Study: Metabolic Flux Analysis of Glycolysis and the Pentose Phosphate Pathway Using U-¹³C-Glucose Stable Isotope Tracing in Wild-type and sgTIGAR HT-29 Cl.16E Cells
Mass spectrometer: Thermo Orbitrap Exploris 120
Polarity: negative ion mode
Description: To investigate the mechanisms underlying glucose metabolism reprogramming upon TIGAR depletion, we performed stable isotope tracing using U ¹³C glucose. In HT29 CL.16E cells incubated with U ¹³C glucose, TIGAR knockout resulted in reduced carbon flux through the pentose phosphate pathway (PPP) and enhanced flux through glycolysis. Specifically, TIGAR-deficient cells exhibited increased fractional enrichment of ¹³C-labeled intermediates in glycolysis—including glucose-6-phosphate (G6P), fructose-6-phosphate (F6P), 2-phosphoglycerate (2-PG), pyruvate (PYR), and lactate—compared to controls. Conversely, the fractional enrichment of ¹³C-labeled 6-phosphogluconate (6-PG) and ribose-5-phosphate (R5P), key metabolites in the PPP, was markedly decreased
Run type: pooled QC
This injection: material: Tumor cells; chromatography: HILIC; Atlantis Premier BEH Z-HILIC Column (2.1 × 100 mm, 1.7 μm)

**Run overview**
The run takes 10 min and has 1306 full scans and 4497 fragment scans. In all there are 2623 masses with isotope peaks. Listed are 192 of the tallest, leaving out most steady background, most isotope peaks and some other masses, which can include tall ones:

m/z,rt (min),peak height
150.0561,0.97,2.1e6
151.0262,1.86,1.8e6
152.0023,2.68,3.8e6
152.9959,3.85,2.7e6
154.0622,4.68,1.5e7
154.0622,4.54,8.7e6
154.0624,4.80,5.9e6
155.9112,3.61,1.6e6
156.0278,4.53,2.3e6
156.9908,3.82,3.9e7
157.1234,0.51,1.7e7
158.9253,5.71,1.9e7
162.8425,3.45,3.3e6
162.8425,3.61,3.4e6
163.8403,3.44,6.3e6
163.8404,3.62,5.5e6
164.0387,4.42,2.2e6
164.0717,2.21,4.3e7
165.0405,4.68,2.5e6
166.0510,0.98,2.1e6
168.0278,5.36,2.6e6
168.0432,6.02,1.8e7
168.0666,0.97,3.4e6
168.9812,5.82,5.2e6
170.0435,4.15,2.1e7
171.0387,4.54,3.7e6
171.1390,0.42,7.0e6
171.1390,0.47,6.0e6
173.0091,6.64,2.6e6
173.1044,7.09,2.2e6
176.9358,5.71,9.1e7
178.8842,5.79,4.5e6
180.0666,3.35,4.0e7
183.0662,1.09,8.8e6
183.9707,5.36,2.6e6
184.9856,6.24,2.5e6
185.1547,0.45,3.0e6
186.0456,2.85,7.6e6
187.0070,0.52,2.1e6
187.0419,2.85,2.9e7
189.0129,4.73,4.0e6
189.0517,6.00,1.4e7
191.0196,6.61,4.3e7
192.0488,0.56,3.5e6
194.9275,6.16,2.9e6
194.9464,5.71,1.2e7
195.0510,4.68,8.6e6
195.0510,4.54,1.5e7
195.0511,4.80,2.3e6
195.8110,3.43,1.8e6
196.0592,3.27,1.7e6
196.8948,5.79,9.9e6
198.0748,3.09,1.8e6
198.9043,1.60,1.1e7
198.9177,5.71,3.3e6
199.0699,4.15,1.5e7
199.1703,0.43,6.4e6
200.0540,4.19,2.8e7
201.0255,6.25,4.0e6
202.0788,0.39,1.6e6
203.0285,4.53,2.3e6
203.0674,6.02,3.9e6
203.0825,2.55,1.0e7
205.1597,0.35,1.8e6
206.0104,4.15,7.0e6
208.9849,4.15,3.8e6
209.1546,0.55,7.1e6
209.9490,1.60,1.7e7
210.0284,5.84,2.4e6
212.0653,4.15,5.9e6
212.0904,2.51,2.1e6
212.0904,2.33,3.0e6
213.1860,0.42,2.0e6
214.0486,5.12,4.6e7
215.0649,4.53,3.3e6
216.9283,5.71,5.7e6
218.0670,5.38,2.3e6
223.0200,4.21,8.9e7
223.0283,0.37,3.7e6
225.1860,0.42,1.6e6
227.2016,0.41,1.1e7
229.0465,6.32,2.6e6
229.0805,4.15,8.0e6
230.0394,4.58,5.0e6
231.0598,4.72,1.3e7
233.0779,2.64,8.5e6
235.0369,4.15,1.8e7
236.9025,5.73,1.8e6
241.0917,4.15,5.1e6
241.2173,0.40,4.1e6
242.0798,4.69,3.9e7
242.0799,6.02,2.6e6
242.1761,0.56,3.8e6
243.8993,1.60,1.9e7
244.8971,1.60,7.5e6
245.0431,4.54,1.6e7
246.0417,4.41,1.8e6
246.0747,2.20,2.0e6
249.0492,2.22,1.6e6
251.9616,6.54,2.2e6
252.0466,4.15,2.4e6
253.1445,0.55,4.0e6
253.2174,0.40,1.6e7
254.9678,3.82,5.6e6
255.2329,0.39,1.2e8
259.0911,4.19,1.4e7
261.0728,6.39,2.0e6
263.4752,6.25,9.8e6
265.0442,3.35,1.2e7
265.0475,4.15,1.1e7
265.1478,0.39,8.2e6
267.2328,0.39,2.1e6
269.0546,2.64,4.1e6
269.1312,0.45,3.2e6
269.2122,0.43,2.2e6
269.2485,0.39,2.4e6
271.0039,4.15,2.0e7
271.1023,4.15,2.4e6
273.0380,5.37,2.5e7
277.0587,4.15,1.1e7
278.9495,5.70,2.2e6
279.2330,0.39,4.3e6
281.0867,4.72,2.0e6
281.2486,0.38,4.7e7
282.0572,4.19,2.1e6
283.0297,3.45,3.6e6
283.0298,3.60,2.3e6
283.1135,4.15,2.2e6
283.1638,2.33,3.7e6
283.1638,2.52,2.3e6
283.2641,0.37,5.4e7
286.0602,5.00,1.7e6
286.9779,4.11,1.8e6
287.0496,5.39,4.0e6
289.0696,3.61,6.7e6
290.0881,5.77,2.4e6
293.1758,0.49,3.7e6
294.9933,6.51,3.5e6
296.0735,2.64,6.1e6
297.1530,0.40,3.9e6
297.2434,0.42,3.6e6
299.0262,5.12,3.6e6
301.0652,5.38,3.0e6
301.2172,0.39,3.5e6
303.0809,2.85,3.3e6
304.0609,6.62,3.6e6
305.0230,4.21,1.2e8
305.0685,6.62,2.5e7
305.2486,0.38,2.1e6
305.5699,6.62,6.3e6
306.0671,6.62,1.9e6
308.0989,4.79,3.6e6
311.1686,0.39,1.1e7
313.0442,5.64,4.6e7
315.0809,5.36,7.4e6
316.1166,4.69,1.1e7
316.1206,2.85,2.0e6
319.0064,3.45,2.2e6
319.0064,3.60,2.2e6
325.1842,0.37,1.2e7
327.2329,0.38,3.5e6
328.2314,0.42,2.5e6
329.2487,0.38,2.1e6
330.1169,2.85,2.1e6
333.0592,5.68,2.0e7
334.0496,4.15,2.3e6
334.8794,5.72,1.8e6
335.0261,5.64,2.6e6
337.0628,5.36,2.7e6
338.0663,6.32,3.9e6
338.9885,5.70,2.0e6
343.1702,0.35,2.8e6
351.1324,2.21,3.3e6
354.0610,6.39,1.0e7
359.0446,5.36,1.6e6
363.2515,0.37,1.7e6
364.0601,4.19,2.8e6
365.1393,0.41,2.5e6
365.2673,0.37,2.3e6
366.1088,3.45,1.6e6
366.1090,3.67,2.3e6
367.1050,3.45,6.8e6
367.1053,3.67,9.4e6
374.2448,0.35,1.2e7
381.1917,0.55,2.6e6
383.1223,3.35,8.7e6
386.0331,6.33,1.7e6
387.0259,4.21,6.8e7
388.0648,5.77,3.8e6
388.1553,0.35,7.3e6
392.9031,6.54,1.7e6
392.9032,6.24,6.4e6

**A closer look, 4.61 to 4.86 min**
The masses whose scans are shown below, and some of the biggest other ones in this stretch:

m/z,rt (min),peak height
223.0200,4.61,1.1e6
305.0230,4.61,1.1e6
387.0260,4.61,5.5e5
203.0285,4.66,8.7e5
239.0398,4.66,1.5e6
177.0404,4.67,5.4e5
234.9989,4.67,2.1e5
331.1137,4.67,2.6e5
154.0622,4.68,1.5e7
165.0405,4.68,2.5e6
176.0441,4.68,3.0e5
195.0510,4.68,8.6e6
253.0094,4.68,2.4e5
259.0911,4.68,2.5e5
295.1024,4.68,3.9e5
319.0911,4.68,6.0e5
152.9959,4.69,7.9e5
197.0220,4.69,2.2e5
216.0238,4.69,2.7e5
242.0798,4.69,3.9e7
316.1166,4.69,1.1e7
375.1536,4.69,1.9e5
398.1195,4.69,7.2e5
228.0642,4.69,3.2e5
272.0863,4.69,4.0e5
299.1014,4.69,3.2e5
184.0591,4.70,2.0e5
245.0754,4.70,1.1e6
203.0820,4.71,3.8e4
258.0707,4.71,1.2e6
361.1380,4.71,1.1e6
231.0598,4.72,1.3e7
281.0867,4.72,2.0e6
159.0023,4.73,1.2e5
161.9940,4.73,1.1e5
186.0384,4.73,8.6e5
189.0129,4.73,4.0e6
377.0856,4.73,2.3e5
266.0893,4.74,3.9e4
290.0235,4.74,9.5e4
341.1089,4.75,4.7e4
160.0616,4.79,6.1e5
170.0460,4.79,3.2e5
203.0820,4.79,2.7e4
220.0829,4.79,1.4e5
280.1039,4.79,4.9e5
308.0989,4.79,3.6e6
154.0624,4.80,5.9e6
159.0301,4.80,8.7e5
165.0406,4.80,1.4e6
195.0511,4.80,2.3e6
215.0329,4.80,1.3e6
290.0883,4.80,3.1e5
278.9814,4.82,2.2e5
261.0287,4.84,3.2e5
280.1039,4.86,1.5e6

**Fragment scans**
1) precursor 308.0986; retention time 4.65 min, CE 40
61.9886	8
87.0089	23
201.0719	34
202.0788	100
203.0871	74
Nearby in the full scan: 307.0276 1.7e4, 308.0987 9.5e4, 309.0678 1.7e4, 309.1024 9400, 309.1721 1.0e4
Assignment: Best ion formula, uncertain: C11H18NO9-. Some main peaks are unassigned, so the spectrum may be mixed.

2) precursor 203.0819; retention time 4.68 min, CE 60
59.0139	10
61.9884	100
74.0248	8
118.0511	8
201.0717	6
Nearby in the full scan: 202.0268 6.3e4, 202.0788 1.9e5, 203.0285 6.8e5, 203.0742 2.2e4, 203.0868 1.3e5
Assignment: Small ions: 74.0248 C2H4NO2-, 59.0139 C2H3O2-. No formula scored well. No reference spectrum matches. The spectrum may be mixed.

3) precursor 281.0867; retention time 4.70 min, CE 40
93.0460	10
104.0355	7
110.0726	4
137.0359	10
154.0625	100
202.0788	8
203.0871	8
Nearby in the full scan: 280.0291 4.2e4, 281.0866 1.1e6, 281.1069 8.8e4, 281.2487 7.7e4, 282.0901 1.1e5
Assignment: Small ions: 154.0625 C6H8N3O2-, 104.0355 C3H6NO3-, 93.0460 C5H5N2-. No formula scored well. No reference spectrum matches.

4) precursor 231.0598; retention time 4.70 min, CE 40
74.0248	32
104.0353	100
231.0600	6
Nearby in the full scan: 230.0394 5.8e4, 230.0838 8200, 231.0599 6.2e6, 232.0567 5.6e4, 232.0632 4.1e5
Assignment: Small ions: 104.0353 C3H6NO3-, 74.0248 C2H4NO2-. No formula scored well. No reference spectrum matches.

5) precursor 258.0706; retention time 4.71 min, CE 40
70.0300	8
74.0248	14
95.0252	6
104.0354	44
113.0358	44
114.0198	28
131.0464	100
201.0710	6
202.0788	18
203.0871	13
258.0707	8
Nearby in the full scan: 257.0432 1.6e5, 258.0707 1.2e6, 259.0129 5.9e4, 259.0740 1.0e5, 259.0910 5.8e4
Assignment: Small ions: 114.0198 C4H4NO3-, 113.0358 C4H5N2O2-, 104.0354 C3H6NO3-, 95.0252 C4H3N2O-, 74.0248 C2H4NO2-, 70.0300 C3H4NO-. No formula scored well. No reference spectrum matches.

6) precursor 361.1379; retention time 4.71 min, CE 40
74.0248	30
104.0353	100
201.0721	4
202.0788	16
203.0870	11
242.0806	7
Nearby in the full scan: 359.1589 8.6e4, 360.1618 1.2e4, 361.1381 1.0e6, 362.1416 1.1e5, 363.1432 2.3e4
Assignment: Small ions: 104.0353 C3H6NO3-, 74.0248 C2H4NO2-. Ranked ion formulas (unconfirmed): C11H26N2O9P-, score 0.18. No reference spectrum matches.

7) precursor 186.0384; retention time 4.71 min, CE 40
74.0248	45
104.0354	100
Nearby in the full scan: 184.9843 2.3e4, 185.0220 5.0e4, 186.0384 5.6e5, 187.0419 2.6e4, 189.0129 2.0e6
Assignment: [M-H+HCOONa]- of C4H9NO3; best candidate, uncertain: threonine, CC(O)C(N)C(=O)O. Another ion of the same compound would help confirm this.
Assigned peaks: 104.0354 C3H6NO3- (C2H3NaO2 lost); 74.0248 C2H4NO2- (C3H5NaO3 lost)

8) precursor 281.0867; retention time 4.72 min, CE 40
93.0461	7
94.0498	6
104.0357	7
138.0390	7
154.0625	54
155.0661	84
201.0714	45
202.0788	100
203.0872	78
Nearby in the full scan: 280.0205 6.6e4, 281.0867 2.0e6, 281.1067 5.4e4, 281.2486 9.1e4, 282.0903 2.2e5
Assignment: Small ions: 154.0625 C6H8N3O2-, 104.0357 C3H6NO3-, 93.0461 C5H5N2-. No formula scored well. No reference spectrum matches.

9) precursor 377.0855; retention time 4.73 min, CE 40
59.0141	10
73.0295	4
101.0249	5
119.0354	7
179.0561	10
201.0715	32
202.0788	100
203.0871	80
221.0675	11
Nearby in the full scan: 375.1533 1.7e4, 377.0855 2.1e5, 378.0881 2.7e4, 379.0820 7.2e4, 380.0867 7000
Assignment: Small ions: 119.0354 C4H7O4-, 101.0249 C4H5O3-, 59.0141 C2H3O2-. No formula scored well. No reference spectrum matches.

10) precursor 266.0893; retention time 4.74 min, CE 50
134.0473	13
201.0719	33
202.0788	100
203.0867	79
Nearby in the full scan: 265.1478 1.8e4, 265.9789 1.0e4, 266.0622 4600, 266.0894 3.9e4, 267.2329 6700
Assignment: Best ion formula, uncertain: C10H12N5O4-. Some main peaks are unassigned, so the spectrum may be mixed.

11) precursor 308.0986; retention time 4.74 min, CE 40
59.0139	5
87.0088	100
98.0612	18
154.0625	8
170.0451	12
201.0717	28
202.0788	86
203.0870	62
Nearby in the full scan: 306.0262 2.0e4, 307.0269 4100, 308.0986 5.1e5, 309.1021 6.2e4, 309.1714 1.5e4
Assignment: [M-H]- of C11H19NO9; best candidate, uncertain: N-acetylneuraminate, CC(=O)NC1C(O)CC(O)(C(=O)O)OC1C(O)C(O)CO. Some main peaks are unassigned, so the spectrum may be mixed.

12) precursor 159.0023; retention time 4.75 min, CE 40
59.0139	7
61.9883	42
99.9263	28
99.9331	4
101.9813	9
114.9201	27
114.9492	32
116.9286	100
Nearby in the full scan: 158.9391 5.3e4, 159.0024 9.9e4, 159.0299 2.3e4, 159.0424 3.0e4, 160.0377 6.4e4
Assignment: Likely inorganic or metal-containing ion. The spectrum may be mixed.

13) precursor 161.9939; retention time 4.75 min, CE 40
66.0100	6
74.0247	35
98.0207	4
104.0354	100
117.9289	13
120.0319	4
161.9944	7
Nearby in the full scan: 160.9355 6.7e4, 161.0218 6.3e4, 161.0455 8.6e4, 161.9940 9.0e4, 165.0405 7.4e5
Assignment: No formula scored well. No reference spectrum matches.

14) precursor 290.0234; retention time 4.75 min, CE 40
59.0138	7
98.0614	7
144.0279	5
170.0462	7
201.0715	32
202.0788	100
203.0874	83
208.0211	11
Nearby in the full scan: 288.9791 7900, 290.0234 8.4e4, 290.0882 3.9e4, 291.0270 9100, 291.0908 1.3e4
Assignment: Small ions: 59.0138 C2H3O2-. No formula scored well. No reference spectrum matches.

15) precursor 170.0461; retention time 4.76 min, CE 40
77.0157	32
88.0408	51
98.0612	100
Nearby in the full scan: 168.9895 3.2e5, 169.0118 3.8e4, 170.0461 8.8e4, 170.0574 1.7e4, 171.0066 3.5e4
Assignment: Best ion formula, uncertain: C7H8NO4-.
Assigned peaks: 98.0612 C5H8NO- (C2O3 lost); 88.0408 C3H6NO2- (C4H2O2 lost)

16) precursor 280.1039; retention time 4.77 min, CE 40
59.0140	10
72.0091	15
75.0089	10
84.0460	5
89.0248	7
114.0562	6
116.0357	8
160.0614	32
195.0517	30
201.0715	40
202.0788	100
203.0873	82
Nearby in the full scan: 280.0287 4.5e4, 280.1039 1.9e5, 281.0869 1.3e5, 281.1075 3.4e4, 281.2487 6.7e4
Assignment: Small ions: 160.0614 C6H10NO4-, 116.0357 C4H6NO3-, 114.0562 C5H8NO2-, 89.0248 C3H5O3-, 84.0460 C4H6NO-, 75.0089 C2H3O3-, 72.0091 C2H2NO2-, 59.0140 C2H3O2-. No formula scored well. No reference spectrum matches.

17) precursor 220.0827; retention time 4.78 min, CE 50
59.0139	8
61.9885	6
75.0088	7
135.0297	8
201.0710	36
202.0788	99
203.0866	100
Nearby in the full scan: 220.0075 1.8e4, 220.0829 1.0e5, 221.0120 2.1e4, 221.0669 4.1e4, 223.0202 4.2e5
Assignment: Ion formula C8H14NO6-; adduct and structure open. Another ion of the same compound would help confirm this. Some main peaks are unassigned, so the spectrum may be mixed.

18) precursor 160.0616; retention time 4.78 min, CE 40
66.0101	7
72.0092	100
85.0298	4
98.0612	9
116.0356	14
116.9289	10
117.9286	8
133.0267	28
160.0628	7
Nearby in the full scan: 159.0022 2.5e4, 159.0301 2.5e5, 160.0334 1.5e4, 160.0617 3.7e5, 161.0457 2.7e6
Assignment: Ion formula C6H10NO4-; adduct and structure open. Class: Carboxylic acids and derivatives.
Assigned peaks: 160.0628 precursor; 116.0356 C4H6NO3- (C2H4O lost); 98.0612 C5H8NO- (CH2O3 lost); 85.0298 C4H5O2- (C2H5NO2 lost); 72.0092 C2H2NO2- (C4H8O2 lost)

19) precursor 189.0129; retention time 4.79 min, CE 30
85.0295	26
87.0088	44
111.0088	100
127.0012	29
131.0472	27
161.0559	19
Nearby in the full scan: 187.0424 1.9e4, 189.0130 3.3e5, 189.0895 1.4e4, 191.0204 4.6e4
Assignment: No formula scored well. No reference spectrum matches.

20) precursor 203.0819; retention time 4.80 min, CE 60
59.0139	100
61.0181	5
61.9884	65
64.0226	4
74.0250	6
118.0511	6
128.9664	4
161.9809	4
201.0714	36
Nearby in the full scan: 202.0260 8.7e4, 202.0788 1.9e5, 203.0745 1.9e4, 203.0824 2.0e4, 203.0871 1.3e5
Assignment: Small ions: 74.0250 C2H4NO2-, 59.0139 C2H3O2-. No formula scored well. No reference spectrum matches. The spectrum may be mixed.

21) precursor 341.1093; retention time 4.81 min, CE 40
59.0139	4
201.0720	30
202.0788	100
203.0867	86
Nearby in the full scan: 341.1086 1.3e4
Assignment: Ranked ion formulas (unconfirmed): C15H22N2O3PS-, score 0.68. Top candidate: [M-H]- of C15H23N2O3PS. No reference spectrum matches.

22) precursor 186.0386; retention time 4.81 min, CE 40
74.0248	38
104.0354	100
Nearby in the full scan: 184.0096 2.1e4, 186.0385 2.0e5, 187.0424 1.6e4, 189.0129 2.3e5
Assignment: [M-H+HCOONa]- of C4H9NO3; best candidate, uncertain: threonine, CC(O)C(N)C(=O)O. Another ion of the same compound would help confirm this.
Assigned peaks: 104.0354 C3H6NO3- (C2H3NaO2 lost); 74.0248 C2H4NO2- (C3H5NaO3 lost)

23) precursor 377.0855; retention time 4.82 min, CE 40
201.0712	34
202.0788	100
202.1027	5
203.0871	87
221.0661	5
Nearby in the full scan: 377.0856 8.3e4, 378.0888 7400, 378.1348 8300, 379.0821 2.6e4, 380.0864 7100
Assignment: Ranked ion formulas (unconfirmed): C22H17O4S-, score 0.12. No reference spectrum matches.

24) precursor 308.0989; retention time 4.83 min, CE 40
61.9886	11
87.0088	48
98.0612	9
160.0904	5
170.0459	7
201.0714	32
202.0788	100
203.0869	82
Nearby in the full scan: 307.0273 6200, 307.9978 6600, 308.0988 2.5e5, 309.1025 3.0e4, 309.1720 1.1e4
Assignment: Best ion formula, uncertain: C11H18NO9-. Some main peaks are unassigned, so the spectrum may be mixed.

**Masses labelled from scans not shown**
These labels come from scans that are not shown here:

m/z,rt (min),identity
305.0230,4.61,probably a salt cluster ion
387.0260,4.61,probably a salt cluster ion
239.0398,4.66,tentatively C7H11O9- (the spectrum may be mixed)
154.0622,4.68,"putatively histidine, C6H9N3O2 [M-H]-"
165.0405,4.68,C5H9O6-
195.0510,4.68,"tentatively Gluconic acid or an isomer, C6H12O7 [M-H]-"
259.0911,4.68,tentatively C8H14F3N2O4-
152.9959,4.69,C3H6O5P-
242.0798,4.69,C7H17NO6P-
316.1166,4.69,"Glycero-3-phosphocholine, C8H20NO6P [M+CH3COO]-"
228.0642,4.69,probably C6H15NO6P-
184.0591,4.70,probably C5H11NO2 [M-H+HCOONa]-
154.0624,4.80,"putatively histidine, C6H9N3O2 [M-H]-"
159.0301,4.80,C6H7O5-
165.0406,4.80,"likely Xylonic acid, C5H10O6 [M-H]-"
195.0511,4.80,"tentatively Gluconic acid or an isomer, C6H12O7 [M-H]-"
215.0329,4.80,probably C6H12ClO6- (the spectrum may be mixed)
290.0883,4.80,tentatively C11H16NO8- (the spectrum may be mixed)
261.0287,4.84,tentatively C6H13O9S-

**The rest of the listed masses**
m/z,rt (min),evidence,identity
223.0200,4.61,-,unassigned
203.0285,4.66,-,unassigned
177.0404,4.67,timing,probably [M-H-H2O]- of the molecule that gives 195.0510 (tentatively Gluconic acid or an isomer)
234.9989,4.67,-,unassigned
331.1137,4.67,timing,probably [2M+Na-2H]- of the molecule that gives 154.0622 (putatively histidine)
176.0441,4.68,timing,probably [M+Na-2H]- of the molecule that gives 154.0622 (putatively histidine)
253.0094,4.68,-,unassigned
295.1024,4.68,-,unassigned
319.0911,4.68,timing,probably [M+NO3]- of the molecule that gives 316.1166 (Glycero-3-phosphocholine)
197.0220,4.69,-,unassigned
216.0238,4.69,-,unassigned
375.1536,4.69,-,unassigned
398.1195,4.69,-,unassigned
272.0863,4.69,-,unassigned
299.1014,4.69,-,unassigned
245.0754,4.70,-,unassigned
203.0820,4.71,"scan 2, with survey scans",probably an isotope peak of 202.0788
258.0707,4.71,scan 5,unassigned
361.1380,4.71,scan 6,unassigned
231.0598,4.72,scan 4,unassigned
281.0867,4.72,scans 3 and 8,unassigned
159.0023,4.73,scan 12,probably an inorganic or metal-containing ion
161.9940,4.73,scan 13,unassigned
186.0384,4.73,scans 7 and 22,"tentatively threonine, C4H9NO3 [M-H+HCOONa]-"
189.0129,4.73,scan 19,unassigned
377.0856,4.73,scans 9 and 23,unassigned
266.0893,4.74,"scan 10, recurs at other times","tentatively C10H12N5O4- (the spectrum may be mixed) (perhaps background, or a peak's tail)"
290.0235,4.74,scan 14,unassigned
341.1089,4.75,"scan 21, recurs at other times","unassigned (perhaps background, or a peak's tail)"
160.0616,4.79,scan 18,C6H10NO4-
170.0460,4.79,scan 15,tentatively C7H8NO4-
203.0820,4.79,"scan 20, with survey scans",probably an isotope peak of 202.0788
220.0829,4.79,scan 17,probably C8H14NO6- (the spectrum may be mixed)
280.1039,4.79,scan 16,unassigned
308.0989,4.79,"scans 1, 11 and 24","tentatively N-acetylneuraminate, C11H19NO9 [M-H]- (the spectrum may be mixed)"
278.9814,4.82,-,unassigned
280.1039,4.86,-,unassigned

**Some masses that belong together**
- At 4.68 min, 3 masses probably come from one molecule, putatively histidine (C6H9N3O2): 154.0622 [M-H]-, 176.0441 [M+Na-2H]- and 331.1137 [2M+Na-2H]-.
- At 4.68 min, 2 masses probably come from one molecule, tentatively Gluconic acid or an isomer (C6H12O7): 195.0510 [M-H]- and 177.0404 [M-H-H2O]-.
- At 4.69 min, 2 masses probably come from one molecule, Glycero-3-phosphocholine (C8H20NO6P): 316.1166 [M+CH3COO]- and 319.0911 [M+NO3]-.